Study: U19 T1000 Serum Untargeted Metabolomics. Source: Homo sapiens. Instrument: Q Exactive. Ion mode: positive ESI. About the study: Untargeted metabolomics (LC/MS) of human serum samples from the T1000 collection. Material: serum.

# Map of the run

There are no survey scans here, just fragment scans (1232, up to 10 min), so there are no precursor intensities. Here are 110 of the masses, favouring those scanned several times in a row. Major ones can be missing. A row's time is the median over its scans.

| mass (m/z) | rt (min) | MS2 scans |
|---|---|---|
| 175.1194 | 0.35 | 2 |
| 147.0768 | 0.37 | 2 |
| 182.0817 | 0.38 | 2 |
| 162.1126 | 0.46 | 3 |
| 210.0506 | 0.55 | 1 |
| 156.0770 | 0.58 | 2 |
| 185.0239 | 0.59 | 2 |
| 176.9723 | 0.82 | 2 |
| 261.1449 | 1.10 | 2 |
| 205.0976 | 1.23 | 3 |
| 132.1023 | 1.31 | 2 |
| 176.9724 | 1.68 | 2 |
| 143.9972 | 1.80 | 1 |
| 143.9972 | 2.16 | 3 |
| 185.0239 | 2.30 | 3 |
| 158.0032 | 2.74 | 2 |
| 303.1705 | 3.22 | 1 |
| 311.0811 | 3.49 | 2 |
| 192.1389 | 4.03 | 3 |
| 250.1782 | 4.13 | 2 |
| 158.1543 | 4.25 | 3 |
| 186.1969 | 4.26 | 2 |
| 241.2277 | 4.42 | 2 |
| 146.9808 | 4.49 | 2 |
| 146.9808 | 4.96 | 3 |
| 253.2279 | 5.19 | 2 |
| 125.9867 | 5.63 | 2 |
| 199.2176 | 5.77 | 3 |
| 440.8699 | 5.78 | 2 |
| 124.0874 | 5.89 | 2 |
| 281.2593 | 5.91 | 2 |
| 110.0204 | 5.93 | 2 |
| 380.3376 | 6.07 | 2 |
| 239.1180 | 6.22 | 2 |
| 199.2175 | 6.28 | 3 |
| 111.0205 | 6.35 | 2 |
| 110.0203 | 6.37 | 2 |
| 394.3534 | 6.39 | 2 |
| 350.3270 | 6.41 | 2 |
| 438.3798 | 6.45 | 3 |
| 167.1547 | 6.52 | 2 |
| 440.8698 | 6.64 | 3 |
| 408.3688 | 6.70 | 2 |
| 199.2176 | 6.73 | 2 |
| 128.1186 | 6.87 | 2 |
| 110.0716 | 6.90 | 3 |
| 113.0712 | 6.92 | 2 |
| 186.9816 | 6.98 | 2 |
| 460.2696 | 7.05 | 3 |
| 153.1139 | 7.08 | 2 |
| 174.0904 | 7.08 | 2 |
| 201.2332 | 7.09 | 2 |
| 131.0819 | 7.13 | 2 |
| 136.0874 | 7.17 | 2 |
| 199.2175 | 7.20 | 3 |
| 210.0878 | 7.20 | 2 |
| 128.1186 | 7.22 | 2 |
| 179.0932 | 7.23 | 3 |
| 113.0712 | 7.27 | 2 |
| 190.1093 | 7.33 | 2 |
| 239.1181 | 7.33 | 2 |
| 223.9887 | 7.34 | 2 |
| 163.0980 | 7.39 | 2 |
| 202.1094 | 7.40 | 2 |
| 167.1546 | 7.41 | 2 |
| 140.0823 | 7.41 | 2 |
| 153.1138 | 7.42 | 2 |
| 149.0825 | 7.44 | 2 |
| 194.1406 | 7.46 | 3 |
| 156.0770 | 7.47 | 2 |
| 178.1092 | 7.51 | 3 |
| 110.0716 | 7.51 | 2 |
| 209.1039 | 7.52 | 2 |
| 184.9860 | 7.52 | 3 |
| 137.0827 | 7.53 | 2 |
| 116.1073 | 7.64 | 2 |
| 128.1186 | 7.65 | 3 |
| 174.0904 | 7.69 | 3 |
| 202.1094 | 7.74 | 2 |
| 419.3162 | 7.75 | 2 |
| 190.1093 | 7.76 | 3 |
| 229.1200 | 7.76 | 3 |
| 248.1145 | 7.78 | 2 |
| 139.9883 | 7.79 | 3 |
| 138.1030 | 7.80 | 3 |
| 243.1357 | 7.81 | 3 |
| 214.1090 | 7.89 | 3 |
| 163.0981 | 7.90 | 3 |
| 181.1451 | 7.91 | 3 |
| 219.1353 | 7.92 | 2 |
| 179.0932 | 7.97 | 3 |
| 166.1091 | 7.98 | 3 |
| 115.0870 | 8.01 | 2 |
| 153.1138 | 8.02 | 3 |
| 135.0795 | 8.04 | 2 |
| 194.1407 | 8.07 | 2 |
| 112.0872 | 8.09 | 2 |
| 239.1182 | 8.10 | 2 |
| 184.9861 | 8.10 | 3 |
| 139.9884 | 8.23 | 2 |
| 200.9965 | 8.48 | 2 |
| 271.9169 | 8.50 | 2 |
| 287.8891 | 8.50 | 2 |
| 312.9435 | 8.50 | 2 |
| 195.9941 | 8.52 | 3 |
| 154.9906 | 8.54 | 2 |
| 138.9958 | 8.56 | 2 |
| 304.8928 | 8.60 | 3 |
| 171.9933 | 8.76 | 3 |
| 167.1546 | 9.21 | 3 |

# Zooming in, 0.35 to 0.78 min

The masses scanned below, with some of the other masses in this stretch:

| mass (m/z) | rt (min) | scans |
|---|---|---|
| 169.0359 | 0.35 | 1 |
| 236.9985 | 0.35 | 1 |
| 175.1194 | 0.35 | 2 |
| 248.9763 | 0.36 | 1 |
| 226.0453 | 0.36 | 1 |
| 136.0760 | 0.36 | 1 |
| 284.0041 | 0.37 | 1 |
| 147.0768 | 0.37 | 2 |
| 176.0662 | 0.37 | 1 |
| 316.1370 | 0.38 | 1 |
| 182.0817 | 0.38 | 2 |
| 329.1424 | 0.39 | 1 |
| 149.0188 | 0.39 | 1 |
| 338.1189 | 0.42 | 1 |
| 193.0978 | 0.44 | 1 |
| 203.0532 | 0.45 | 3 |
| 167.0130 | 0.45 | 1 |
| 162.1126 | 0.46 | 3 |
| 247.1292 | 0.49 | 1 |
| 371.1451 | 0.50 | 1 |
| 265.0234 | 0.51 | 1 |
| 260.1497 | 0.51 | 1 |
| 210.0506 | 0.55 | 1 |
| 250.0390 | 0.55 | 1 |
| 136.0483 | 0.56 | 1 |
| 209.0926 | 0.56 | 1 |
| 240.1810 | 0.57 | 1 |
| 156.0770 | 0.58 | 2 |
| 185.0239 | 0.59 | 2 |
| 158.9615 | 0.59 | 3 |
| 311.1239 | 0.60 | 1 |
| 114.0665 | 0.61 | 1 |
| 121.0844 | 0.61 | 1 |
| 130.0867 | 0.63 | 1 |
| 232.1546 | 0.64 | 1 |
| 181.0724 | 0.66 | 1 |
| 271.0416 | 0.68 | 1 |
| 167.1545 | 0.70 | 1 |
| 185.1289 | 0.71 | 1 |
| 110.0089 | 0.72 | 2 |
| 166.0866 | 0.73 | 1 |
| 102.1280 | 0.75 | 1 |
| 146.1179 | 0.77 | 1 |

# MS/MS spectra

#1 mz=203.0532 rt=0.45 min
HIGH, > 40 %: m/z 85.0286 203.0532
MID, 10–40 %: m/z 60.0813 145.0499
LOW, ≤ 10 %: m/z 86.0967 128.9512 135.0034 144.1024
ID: Ion formula probably C6H12NaO6+.
Peaks:
- 85.0286: C4H5O2+
- 145.0499: C6H9O4+
- 203.0532: C6H12NaO6+ (precursor)

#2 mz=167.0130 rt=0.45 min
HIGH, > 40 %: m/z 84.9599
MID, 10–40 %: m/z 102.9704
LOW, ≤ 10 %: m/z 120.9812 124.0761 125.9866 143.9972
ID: Reads as inorganic or metal-containing ion.

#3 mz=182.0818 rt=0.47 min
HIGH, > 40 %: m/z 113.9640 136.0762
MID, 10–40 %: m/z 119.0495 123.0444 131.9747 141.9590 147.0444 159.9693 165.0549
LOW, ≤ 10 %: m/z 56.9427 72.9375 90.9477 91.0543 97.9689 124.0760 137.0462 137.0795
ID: The ion is C9H12NO3+. Much of the strong signal is not assigned to this ion.

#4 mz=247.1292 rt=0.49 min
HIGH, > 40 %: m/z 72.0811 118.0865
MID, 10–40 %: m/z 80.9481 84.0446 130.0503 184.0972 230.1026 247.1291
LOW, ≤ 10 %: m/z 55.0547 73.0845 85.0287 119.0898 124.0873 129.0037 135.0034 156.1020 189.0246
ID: [M+H]+ of C10H18N2O5; best candidate, uncertain: gamma-glutamylvaline, CC(C)C(NC(=O)CCC(N)C(=O)O)C(=O)O. Likely class: Carboxylic acids and derivatives.
Peaks:
- 55.0547: C4H7+ (C6H12N2O5 lost)
- 72.0811: C4H10N+ (C6H9NO5 lost)
- 84.0446: C4H6NO+ (C6H13NO4 lost)
- 85.0287: C4H5O2+ (C6H14N2O3 lost)
- 118.0865: C5H12NO2+ (C5H7NO3 lost)
- 130.0503: C5H8NO3+ (C5H11NO2 lost)
- 156.1020: C8H14NO2+ (C2H5NO3 lost)
- 184.0972: C9H14NO3+ (CH5NO2 lost)
- 230.1026: C10H16NO5+ (NH3 lost)
- 247.1291: C10H19N2O5+ (precursor)
Ranked candidates for C10H18N2O5 [M+H]+:
- gamma-glutamylvaline, CC(C)C(NC(=O)CCC(N)C(=O)O)C(=O)O: 70%
- 2-amino-5-[[(1S)-1-carboxybutyl]amino]-5-oxopentanoic acid, CCCC(NC(=O)CCC(N)C(=O)O)C(=O)O: 4%
- other: 26%

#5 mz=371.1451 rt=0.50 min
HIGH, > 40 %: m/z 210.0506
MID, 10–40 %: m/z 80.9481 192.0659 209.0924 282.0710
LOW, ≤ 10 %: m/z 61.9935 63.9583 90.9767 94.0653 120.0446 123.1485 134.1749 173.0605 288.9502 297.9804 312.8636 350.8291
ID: Mass differences fit C6H10O5 to 209.0924. Fragments with one fitting formula: 94.0653 C6H8N+.

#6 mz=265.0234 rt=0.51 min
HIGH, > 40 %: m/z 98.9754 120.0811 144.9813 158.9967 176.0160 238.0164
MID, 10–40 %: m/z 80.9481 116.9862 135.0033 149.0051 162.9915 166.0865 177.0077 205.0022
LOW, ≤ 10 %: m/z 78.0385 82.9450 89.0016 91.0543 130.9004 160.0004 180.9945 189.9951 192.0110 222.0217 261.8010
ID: Probably not a sample metabolite as such: calcium adduct ion, CaC7H13O8+. This scan alone may not settle the call.

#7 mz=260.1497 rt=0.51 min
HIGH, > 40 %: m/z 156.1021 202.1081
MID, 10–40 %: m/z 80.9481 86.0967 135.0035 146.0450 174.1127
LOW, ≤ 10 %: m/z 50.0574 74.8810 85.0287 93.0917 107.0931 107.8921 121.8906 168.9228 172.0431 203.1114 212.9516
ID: Ion formula probably C12H22NO5+.
Peaks:
- 85.0287: C4H5O2+ (C8H17NO3 lost)
- 86.0967: C5H12N+ (C7H10O5 lost)
- 146.0450: C5H8NO4+ (C7H14O lost)
- 156.1021: C8H14NO2+ (C4H8O3 lost)
- 174.1127: C8H16NO3+ (C4H6O2 lost)
- 202.1081: C9H16NO4+ (C3H6O lost)

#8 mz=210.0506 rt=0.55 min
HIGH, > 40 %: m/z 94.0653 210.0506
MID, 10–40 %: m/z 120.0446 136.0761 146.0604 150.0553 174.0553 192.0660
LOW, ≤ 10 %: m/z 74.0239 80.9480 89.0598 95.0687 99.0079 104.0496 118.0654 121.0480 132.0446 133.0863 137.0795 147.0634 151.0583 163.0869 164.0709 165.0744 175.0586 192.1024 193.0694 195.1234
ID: Fragments with one fitting formula: 99.0079 C4H3O3+, 89.0598 C4H9O2+, 74.0239 C2H4NO2+.

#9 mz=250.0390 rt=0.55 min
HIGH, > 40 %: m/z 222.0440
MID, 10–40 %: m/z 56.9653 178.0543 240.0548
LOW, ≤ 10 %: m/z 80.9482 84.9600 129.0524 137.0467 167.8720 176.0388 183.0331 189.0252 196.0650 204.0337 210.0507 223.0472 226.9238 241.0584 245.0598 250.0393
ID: Probably not a sample metabolite as such: calcium adduct ion, CaC10H12NO4+.

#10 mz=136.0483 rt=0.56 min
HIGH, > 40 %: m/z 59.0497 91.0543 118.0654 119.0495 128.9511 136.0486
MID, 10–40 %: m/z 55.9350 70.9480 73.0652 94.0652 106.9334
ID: Ion formula probably C4H7N3NaO+. Another ion of the same compound would help confirm this.

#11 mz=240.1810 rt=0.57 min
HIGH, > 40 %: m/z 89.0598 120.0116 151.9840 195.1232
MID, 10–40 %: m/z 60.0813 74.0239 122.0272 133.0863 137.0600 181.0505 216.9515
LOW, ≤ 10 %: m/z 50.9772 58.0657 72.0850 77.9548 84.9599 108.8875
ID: Ion formula probably C10H26NO5+.
Peaks:
- 89.0598: C4H9O2+
- 195.1232: C8H19O5+ (C2H7N lost)
Ranked candidates for C10H22O5 [M+NH4]+:
- 3,6,9,12-Tetraoxatetradecan-1-ol, CCOCCOCCOCCOCCO: 41%
- other: 59%

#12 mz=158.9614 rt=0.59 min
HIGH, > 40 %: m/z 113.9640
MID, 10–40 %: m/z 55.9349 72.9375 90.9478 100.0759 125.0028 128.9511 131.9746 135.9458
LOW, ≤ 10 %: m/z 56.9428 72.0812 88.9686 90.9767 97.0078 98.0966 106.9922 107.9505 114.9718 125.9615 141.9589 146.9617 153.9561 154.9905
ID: Reads as salt cluster ion.

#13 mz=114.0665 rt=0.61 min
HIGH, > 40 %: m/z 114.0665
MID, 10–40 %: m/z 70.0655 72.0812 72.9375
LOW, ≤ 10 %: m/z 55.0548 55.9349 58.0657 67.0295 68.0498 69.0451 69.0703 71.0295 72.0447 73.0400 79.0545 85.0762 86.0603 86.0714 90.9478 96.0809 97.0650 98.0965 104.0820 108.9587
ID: Ion formula probably C4H8N3O+.

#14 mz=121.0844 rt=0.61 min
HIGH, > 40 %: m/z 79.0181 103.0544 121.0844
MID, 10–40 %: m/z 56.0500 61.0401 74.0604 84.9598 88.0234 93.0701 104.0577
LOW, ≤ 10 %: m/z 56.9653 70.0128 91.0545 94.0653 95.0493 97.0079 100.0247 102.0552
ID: Ion formula probably C8H10N+. What was isolated is the M+1 isotope of that ion.

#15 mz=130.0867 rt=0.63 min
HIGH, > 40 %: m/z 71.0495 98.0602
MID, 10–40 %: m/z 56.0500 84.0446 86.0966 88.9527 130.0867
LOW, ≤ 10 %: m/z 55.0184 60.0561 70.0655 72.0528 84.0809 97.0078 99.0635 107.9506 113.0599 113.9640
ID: Ion C6H12NO2+, likely [M+H]+ of C6H11NO2; structure open.
Peaks:
- 55.0184: C3H3O+ (C3H9NO lost)
- 56.0500: C3H6N+ (C3H6O2 lost)
- 70.0655: C4H8N+ (C2H4O2 lost)
- 71.0495: C4H7O+ (C2H5NO lost)
- 84.0446: C4H6NO+ (C2H6O lost)
- 84.0809: C5H10N+ (CH2O2 lost)
- 86.0966: C5H12N+ (CO2 lost)
- 98.0602: C5H8NO+ (CH4O lost)
- 113.0599: C6H9O2+ (NH3 lost)
- 130.0867: C6H12NO2+ (precursor)

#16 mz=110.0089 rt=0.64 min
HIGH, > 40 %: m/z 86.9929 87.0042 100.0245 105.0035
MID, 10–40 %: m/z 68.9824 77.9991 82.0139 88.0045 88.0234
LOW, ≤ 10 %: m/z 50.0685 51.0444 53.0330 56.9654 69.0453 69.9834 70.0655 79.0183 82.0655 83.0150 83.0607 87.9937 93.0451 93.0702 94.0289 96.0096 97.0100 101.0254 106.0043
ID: Probably not a sample metabolite as such: magnesium adduct ion, MgC3H4NO2+.

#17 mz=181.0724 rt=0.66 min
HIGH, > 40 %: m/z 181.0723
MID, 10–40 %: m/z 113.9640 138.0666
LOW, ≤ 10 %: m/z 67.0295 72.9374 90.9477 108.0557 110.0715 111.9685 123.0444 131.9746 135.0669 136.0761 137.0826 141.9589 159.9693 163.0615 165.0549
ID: The ion is C7H9N4O2+.

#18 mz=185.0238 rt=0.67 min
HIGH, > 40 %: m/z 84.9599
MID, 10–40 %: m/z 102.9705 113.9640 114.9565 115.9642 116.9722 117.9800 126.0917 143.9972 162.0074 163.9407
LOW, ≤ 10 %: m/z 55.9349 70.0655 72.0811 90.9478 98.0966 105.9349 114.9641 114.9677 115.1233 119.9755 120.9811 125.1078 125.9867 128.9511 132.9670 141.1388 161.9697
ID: Reads as inorganic or metal-containing ion.

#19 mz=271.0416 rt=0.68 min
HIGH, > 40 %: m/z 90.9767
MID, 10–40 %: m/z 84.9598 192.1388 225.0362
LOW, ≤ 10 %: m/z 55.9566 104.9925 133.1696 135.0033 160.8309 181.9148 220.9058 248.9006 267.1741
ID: Reads as inorganic or metal-containing ion. This scan alone may not settle the call.

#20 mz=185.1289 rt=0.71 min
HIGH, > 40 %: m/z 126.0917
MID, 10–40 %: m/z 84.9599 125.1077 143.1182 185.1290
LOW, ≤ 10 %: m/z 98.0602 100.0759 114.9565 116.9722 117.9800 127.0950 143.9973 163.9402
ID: [M+H]+ of C9H16N2O2; best candidate, uncertain: N-[3-(2-oxopyrrolidin-1-yl)propyl]acetamide, CC(=O)NCCCN1CCCC1=O.
Peaks:
- 98.0602: C5H8NO+ (C4H9NO lost)
- 100.0759: C5H10NO+ (C4H7NO lost)
- 125.1077: C7H13N2+ (C2H4O2 lost)
- 126.0917: C7H12NO+ (C2H5NO lost)
- 143.1182: C7H15N2O+ (C2H2O lost)
- 185.1290: C9H17N2O2+ (precursor)
Ranked candidates for C9H16N2O2 [M+H]+:
- N-[3-(2-oxopyrrolidin-1-yl)propyl]acetamide, CC(=O)NCCCN1CCCC1=O: 51%
- other: 49%

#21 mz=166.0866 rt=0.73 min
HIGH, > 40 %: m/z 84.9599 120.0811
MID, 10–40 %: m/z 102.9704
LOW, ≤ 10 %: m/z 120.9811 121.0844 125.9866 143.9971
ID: The ion is C9H12NO2+. This scan alone may not settle the call. Much of the strong signal is not assigned to this ion.

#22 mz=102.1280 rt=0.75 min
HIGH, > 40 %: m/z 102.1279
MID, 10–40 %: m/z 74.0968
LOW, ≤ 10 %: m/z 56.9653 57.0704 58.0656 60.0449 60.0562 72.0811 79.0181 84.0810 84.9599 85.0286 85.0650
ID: [M+H]+ of C6H15N; best candidate, uncertain: Triethylamine, CCN(CC)CC. Likely class: Organonitrogen compounds.
Peaks:
- 57.0704: C4H9+ (C2H7N lost)
- 58.0656: C3H8N+ (C3H8 lost)
- 72.0811: C4H10N+ (C2H6 lost)
- 74.0968: C4H12N+ (C2H4 lost)
- 102.1279: C6H16N+ (precursor)
Ranked candidates for C6H15N [M+H]+:
- Triethylamine, CCN(CC)CC: 70%
- N,N-dimethylbutylamine, CCCCN(C)C: 3%
- other: 27%

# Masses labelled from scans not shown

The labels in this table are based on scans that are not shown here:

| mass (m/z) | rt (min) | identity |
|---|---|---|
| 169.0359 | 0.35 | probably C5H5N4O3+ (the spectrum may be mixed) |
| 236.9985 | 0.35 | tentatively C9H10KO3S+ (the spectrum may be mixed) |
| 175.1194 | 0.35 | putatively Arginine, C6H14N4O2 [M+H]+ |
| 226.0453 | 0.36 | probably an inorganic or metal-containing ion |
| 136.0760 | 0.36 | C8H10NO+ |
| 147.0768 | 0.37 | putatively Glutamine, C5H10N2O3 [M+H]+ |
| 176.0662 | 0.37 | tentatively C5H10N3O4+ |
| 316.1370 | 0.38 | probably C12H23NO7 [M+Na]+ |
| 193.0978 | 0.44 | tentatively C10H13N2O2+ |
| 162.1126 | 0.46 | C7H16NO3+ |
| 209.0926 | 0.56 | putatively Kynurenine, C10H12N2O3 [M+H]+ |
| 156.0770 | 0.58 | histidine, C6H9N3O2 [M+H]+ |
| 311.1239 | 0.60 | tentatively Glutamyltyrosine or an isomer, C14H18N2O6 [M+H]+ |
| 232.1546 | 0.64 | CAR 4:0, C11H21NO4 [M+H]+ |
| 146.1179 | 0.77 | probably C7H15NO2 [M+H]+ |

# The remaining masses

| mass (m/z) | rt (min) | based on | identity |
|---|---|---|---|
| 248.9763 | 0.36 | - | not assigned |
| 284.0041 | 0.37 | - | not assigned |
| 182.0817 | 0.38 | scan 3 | probably C9H12NO3+ (the spectrum may be mixed) |
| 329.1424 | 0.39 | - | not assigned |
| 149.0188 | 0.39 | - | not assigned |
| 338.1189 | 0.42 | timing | probably [M+2Na-H]+ of the molecule that gives 316.1370 (C12H23NO7) |
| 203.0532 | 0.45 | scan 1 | tentatively C6H12NaO6+ |
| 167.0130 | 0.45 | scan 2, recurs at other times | probably an inorganic or metal-containing ion (perhaps background, or a peak's tail) |
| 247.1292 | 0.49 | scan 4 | tentatively gamma-glutamylvaline, C10H18N2O5 [M+H]+ |
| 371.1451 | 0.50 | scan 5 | not assigned |
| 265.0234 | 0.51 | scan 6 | probably a calcium adduct ion |
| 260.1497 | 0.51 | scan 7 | tentatively C12H22NO5+ |
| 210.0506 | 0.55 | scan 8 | not assigned |
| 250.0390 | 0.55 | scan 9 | probably a calcium adduct ion |
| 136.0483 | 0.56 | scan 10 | tentatively C4H7N3NaO+ |
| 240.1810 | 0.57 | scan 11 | tentatively C10H26NO5+ |
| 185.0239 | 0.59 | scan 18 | probably an inorganic or metal-containing ion |
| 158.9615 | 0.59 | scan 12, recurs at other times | probably a salt cluster ion (perhaps background, or a peak's tail) |
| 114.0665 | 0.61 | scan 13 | tentatively C4H8N3O+ |
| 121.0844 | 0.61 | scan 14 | perhaps an isotope peak of C8H10N+ |
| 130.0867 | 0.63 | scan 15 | probably C6H11NO2 [M+H]+ |
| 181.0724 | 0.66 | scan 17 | probably C7H9N4O2+ |
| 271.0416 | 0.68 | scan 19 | probably an inorganic or metal-containing ion |
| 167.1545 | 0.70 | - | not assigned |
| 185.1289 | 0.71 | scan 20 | tentatively N-[3-(2-oxopyrrolidin-1-yl)propyl]acetamide, C9H16N2O2 [M+H]+ |
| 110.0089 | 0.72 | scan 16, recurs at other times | probably a magnesium adduct ion (perhaps background, or a peak's tail) |
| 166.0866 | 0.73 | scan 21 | probably C9H12NO2+ (the spectrum may be mixed) |
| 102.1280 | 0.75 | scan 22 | tentatively Triethylamine, C6H15N [M+H]+, usually a lab contaminant |

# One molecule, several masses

- At 0.38 min, 2 masses probably come from one molecule, C12H23NO7: 316.1370 [M+Na]+ and 338.1189 [M+2Na-H]+.